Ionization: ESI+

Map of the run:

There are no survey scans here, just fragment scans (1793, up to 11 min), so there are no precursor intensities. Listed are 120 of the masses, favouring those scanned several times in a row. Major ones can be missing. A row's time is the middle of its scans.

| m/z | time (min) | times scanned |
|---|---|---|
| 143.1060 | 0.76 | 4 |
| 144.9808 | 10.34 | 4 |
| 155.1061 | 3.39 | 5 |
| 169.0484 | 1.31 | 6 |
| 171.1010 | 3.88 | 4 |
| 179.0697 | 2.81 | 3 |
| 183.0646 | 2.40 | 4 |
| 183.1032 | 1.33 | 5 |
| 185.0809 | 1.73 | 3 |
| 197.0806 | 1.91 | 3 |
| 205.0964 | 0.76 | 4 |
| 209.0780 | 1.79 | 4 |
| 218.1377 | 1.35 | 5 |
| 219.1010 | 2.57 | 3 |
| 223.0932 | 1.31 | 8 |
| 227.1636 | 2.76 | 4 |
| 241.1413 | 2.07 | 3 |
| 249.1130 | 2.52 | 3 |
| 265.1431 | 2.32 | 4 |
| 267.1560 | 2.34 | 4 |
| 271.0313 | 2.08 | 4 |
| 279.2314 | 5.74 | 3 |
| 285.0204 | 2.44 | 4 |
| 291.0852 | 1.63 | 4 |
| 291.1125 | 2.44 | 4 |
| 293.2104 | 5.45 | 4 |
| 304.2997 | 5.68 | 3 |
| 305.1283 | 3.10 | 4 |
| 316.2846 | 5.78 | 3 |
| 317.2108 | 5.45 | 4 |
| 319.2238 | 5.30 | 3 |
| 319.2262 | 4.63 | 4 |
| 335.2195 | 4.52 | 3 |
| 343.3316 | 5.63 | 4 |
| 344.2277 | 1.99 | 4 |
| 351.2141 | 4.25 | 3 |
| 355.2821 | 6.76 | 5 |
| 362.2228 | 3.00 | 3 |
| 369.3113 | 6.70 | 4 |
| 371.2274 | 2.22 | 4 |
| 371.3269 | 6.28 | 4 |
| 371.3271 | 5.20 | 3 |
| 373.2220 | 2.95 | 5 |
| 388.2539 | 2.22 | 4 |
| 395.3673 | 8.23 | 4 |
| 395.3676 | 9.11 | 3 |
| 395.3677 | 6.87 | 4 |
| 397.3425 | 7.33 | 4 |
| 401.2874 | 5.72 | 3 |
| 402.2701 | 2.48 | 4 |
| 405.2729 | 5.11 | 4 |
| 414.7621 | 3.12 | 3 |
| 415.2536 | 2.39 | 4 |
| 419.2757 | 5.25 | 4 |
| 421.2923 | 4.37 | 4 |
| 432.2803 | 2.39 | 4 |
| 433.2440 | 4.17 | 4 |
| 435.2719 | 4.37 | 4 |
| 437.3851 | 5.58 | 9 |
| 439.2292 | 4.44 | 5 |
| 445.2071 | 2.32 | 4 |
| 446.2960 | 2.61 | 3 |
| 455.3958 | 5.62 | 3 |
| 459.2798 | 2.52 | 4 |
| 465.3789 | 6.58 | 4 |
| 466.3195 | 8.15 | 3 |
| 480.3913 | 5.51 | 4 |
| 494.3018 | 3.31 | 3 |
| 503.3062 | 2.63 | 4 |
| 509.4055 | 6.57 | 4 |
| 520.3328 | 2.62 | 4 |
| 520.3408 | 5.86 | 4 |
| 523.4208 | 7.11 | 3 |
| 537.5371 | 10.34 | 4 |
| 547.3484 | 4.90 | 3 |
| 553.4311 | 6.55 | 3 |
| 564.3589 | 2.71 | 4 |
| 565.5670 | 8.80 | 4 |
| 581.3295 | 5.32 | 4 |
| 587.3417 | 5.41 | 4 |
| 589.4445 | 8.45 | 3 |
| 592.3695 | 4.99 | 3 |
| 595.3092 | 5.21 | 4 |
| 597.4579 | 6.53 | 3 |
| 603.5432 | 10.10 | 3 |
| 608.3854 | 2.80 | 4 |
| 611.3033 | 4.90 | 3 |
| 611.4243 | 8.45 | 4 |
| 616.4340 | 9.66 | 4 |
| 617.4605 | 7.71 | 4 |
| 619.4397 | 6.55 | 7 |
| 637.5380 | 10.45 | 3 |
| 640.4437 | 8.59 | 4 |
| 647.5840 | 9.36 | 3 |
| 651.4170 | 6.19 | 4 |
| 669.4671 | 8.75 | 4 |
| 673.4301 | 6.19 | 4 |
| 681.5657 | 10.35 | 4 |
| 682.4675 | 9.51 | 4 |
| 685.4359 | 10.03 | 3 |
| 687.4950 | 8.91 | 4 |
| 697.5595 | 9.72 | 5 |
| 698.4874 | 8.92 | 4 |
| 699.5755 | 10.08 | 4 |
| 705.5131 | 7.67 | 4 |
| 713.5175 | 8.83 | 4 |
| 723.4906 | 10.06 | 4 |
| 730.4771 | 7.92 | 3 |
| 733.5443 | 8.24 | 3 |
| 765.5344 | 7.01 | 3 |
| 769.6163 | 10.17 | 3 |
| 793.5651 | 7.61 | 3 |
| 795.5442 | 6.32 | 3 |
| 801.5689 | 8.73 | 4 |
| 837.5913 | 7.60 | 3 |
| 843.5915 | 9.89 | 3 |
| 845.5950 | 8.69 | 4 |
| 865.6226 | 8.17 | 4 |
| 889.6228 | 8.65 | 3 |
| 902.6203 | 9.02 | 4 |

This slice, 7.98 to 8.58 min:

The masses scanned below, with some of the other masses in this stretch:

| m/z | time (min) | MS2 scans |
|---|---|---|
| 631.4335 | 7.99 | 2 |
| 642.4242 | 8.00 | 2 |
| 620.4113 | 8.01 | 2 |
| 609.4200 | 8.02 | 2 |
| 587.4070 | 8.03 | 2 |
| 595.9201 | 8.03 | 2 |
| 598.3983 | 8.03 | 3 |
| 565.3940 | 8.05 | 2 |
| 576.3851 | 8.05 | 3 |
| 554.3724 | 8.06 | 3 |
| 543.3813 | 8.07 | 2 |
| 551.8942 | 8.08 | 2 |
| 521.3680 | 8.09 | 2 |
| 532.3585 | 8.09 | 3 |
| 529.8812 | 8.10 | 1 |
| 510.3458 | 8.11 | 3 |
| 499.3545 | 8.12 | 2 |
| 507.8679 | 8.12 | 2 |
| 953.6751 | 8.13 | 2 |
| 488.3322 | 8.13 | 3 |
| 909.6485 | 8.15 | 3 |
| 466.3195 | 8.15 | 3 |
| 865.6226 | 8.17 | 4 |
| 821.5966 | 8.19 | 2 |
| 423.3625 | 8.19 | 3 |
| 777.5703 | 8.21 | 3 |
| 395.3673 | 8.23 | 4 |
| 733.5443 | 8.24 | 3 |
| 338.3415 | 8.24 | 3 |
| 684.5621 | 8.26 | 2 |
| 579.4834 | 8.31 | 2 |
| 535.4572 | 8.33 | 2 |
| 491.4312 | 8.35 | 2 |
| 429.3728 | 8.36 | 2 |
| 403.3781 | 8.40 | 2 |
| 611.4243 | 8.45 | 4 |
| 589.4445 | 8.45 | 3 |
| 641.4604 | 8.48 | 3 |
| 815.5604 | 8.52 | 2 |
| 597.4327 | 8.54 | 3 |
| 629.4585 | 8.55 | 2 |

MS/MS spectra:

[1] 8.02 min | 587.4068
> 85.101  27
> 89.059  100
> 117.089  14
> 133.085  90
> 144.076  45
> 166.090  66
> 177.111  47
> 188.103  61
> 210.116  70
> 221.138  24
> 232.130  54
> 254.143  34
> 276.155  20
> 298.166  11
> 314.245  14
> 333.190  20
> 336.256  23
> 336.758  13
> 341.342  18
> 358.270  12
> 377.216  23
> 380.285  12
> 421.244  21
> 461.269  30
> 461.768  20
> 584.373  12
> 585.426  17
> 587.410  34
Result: Fragments with one fitting formula: 144.076 C5H10N3O2+, 89.059 C4H9O2+, 85.101 C6H13+.

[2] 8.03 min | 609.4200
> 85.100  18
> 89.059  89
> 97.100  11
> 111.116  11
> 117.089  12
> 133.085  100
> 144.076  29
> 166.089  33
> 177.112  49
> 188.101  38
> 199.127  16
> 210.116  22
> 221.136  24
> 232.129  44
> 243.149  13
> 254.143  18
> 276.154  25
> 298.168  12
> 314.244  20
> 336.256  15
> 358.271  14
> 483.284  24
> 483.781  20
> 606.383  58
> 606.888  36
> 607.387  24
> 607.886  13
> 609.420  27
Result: Fragments with one fitting formula: 144.076 C5H10N3O2+, 111.116 C8H15+, 97.100 C7H13+, 89.059 C4H9O2+, 85.100 C6H13+.

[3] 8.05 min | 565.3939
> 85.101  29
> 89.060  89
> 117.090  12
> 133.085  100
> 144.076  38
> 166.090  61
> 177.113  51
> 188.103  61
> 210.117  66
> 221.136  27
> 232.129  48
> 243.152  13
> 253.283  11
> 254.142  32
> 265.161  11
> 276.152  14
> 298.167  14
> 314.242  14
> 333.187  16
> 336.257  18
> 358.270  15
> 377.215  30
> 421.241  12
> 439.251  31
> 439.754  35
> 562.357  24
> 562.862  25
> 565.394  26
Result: Fragments with one fitting formula: 144.076 C5H10N3O2+, 133.085 C6H13O3+, 89.060 C4H9O2+, 85.101 C6H13+.

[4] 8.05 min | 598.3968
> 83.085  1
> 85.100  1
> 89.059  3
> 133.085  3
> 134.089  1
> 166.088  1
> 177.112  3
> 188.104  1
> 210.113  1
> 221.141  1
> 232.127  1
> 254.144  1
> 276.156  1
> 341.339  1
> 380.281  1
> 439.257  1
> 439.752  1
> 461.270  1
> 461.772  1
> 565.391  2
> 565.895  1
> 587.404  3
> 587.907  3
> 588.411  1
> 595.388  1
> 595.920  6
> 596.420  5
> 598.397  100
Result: Fragments with one fitting formula: 133.085 C6H13O3+, 89.059 C4H9O2+, 83.085 C6H11+.

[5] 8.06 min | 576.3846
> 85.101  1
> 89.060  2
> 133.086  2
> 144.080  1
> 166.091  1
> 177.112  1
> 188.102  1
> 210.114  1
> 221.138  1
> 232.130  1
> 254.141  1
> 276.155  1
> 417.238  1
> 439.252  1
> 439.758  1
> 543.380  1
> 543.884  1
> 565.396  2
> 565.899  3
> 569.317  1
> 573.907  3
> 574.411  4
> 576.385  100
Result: Fragments with one fitting formula: 144.080 C10H10N+, 133.086 C6H13O3+, 89.060 C4H9O2+, 85.101 C6H13+.

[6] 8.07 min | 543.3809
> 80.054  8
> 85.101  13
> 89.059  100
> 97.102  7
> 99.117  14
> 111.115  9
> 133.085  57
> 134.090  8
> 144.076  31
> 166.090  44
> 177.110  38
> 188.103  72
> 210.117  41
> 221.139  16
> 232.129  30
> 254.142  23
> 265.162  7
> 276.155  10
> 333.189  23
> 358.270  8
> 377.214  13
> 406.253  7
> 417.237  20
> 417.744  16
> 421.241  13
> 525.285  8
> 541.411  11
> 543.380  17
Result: Fragments with one fitting formula: 144.076 C5H10N3O2+, 99.117 C7H15+, 89.059 C4H9O2+, 85.101 C6H13+.

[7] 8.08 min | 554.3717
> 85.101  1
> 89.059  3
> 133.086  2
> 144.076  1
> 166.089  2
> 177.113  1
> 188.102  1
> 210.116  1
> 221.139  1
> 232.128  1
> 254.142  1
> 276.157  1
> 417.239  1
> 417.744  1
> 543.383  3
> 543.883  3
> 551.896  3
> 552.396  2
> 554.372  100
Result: Fragments with one fitting formula: 144.076 C5H10N3O2+, 133.086 C6H13O3+, 89.059 C4H9O2+, 85.101 C6H13+.

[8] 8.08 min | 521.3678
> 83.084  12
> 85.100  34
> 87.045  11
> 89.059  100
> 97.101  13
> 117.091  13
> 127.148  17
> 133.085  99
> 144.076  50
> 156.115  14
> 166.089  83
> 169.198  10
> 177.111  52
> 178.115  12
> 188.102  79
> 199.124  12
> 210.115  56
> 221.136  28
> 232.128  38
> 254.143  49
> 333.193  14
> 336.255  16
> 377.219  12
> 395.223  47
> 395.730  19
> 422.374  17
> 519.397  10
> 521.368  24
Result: Fragments with one fitting formula: 144.076 C5H10N3O2+, 133.085 C6H13O3+, 127.148 C9H19+, 97.101 C7H13+, 89.059 C4H9O2+, 85.100 C6H13+.

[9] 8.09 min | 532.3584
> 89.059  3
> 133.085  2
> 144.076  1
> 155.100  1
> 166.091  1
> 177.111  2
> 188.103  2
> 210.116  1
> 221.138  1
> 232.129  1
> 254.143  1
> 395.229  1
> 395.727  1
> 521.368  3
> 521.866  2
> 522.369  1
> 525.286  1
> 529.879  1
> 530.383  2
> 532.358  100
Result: Fragments with one fitting formula: 144.076 C5H10N3O2+, 89.059 C4H9O2+.

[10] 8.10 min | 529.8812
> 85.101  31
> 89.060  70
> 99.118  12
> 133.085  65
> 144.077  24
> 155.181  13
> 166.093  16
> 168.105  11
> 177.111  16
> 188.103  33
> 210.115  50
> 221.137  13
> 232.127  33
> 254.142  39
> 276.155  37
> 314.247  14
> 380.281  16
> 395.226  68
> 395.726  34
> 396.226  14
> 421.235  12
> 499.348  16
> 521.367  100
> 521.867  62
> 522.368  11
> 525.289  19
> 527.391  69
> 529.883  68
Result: Fragments with one fitting formula: 133.085 C6H13O3+, 89.060 C4H9O2+, 85.101 C6H13+.

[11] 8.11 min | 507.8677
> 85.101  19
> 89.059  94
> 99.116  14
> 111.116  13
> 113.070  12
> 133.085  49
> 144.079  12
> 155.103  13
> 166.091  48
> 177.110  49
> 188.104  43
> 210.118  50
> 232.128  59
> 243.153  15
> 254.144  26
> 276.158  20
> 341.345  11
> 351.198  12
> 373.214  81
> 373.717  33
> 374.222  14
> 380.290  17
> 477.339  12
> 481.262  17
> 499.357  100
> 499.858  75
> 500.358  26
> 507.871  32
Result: Fragments with one fitting formula: 133.085 C6H13O3+, 113.070 C5H9N2O+, 99.116 C7H15+, 89.059 C4H9O2+, 85.101 C6H13+.

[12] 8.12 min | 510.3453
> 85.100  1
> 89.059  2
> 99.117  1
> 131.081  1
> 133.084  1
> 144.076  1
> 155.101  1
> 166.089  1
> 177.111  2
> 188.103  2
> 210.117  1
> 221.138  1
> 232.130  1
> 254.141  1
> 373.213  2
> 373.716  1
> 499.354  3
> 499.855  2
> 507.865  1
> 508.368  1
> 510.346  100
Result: Best ion formula, uncertain: C25H54NO5P2+. This scan alone may not settle the call.

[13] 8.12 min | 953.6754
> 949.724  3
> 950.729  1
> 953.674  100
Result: Best ion formula, uncertain: C48H98NaO16+. Another ion of the same compound would help confirm this.

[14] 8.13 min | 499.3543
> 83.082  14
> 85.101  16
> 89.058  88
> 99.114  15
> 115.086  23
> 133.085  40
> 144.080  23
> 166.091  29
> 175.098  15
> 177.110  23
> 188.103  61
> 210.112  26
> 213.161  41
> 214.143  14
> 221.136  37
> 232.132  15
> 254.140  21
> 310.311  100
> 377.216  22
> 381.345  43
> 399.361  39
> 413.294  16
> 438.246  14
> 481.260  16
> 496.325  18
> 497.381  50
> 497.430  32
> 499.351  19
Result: Fragments with one fitting formula: 144.080 C10H10N+, 115.086 C5H11N2O+, 85.101 C6H13+.

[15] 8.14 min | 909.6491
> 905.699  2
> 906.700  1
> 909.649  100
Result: Best ion formula, uncertain: C46H94NaO15+. Another ion of the same compound would help confirm this.

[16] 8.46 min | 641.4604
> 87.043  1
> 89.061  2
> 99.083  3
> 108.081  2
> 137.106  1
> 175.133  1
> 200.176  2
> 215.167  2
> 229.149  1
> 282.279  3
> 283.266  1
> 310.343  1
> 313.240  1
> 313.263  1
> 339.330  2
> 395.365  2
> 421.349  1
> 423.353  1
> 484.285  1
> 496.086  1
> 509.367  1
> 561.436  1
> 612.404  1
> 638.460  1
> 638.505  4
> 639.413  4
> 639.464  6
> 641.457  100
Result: Fragments with one fitting formula: 137.106 C8H13N2+.

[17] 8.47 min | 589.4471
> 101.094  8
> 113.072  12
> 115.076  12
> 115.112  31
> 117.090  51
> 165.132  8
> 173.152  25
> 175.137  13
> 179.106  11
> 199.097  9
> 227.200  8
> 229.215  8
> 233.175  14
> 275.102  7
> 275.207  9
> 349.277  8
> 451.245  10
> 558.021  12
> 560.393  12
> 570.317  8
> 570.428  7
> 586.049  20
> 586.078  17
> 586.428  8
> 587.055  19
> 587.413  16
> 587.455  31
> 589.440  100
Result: Fragments with one fitting formula: 117.090 C6H13O2+, 115.112 C7H15O+.

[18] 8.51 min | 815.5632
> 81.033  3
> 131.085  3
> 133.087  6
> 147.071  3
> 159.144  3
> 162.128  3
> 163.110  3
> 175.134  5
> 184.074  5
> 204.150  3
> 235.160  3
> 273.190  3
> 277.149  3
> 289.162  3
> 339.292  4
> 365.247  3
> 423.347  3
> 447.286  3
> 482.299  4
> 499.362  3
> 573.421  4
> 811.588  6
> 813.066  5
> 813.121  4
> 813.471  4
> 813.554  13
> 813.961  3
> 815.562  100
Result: Best ion formula, uncertain: C42H82NNaO10P+. The selected precursor is its M+1 isotope peak.

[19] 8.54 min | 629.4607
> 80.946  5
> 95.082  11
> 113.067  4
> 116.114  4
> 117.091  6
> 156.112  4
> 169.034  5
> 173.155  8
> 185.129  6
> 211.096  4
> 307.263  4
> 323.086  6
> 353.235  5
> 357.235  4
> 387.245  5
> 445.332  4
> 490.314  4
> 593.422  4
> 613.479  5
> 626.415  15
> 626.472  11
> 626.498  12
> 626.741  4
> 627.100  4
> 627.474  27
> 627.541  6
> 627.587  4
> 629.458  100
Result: Best ion formula, uncertain: C35H65O9+. This spectrum alone may not be enough to confirm it.

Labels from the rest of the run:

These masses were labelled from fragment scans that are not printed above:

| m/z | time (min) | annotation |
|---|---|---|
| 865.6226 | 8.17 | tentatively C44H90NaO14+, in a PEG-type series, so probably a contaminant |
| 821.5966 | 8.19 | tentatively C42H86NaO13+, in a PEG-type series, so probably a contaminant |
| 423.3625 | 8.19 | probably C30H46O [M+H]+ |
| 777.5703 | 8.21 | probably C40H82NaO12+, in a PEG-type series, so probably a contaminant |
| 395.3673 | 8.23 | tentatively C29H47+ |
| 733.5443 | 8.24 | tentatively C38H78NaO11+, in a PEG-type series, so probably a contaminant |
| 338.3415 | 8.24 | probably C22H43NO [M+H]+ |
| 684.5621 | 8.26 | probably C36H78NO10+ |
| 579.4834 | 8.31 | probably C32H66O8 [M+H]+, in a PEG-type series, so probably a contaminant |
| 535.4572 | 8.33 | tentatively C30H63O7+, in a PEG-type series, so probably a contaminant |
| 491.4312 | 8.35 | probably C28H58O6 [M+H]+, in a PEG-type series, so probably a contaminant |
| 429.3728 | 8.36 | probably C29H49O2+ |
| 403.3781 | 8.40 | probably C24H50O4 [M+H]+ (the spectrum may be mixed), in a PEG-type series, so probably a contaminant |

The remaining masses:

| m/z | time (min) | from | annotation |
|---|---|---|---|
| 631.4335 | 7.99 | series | likely an ethoxylated polymer, in a series 44.026 Da apart in neutral mass |
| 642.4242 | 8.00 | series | likely an ethoxylated polymer, in a series 44.026 Da apart in neutral mass |
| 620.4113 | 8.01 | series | likely an ethoxylated polymer, in a series 44.026 Da apart in neutral mass |
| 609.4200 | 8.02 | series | likely an ethoxylated polymer, in a series 44.026 Da apart in neutral mass |
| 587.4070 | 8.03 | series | likely an ethoxylated polymer, in a series 44.026 Da apart in neutral mass |
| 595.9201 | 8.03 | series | likely an ethoxylated polymer, in a series 44.026 Da apart in neutral mass |
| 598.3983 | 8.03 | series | likely an ethoxylated polymer, in a series 44.026 Da apart in neutral mass |
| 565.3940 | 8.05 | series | likely an ethoxylated polymer, in a series 44.026 Da apart in neutral mass |
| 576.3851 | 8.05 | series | likely an ethoxylated polymer, in a series 44.026 Da apart in neutral mass |
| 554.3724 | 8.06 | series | likely an ethoxylated polymer, in a series 44.026 Da apart in neutral mass |
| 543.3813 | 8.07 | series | likely an ethoxylated polymer, in a series 44.026 Da apart in neutral mass |
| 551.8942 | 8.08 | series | likely an ethoxylated polymer, in a series 44.026 Da apart in neutral mass |
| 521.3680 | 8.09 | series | likely an ethoxylated polymer, in a series 44.026 Da apart in neutral mass |
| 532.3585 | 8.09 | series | likely an ethoxylated polymer, in a series 44.026 Da apart in neutral mass |
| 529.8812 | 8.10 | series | likely an ethoxylated polymer, in a series 44.026 Da apart in neutral mass |
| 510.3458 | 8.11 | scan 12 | tentatively C25H54NO5P2+, in a PEG-type series, so probably a contaminant |
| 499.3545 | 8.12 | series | likely an ethoxylated polymer, in a series 44.026 Da apart in neutral mass |
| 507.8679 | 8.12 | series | likely an ethoxylated polymer, in a series 44.026 Da apart in neutral mass |
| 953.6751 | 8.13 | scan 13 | tentatively C48H98NaO16+, in a PEG-type series, so probably a contaminant |
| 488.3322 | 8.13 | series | likely an ethoxylated polymer, in a series 44.026 Da apart in neutral mass |
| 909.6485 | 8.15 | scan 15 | tentatively C46H94NaO15+, in a PEG-type series, so probably a contaminant |
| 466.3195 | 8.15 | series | likely an ethoxylated polymer, in a series 44.026 Da apart in neutral mass |
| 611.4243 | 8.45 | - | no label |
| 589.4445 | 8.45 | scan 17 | no label |
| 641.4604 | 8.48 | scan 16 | no label |
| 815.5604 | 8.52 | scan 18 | perhaps an isotope peak of C42H82NNaO10P+ |
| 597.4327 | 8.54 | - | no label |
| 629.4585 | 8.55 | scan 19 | tentatively C35H65O9+ |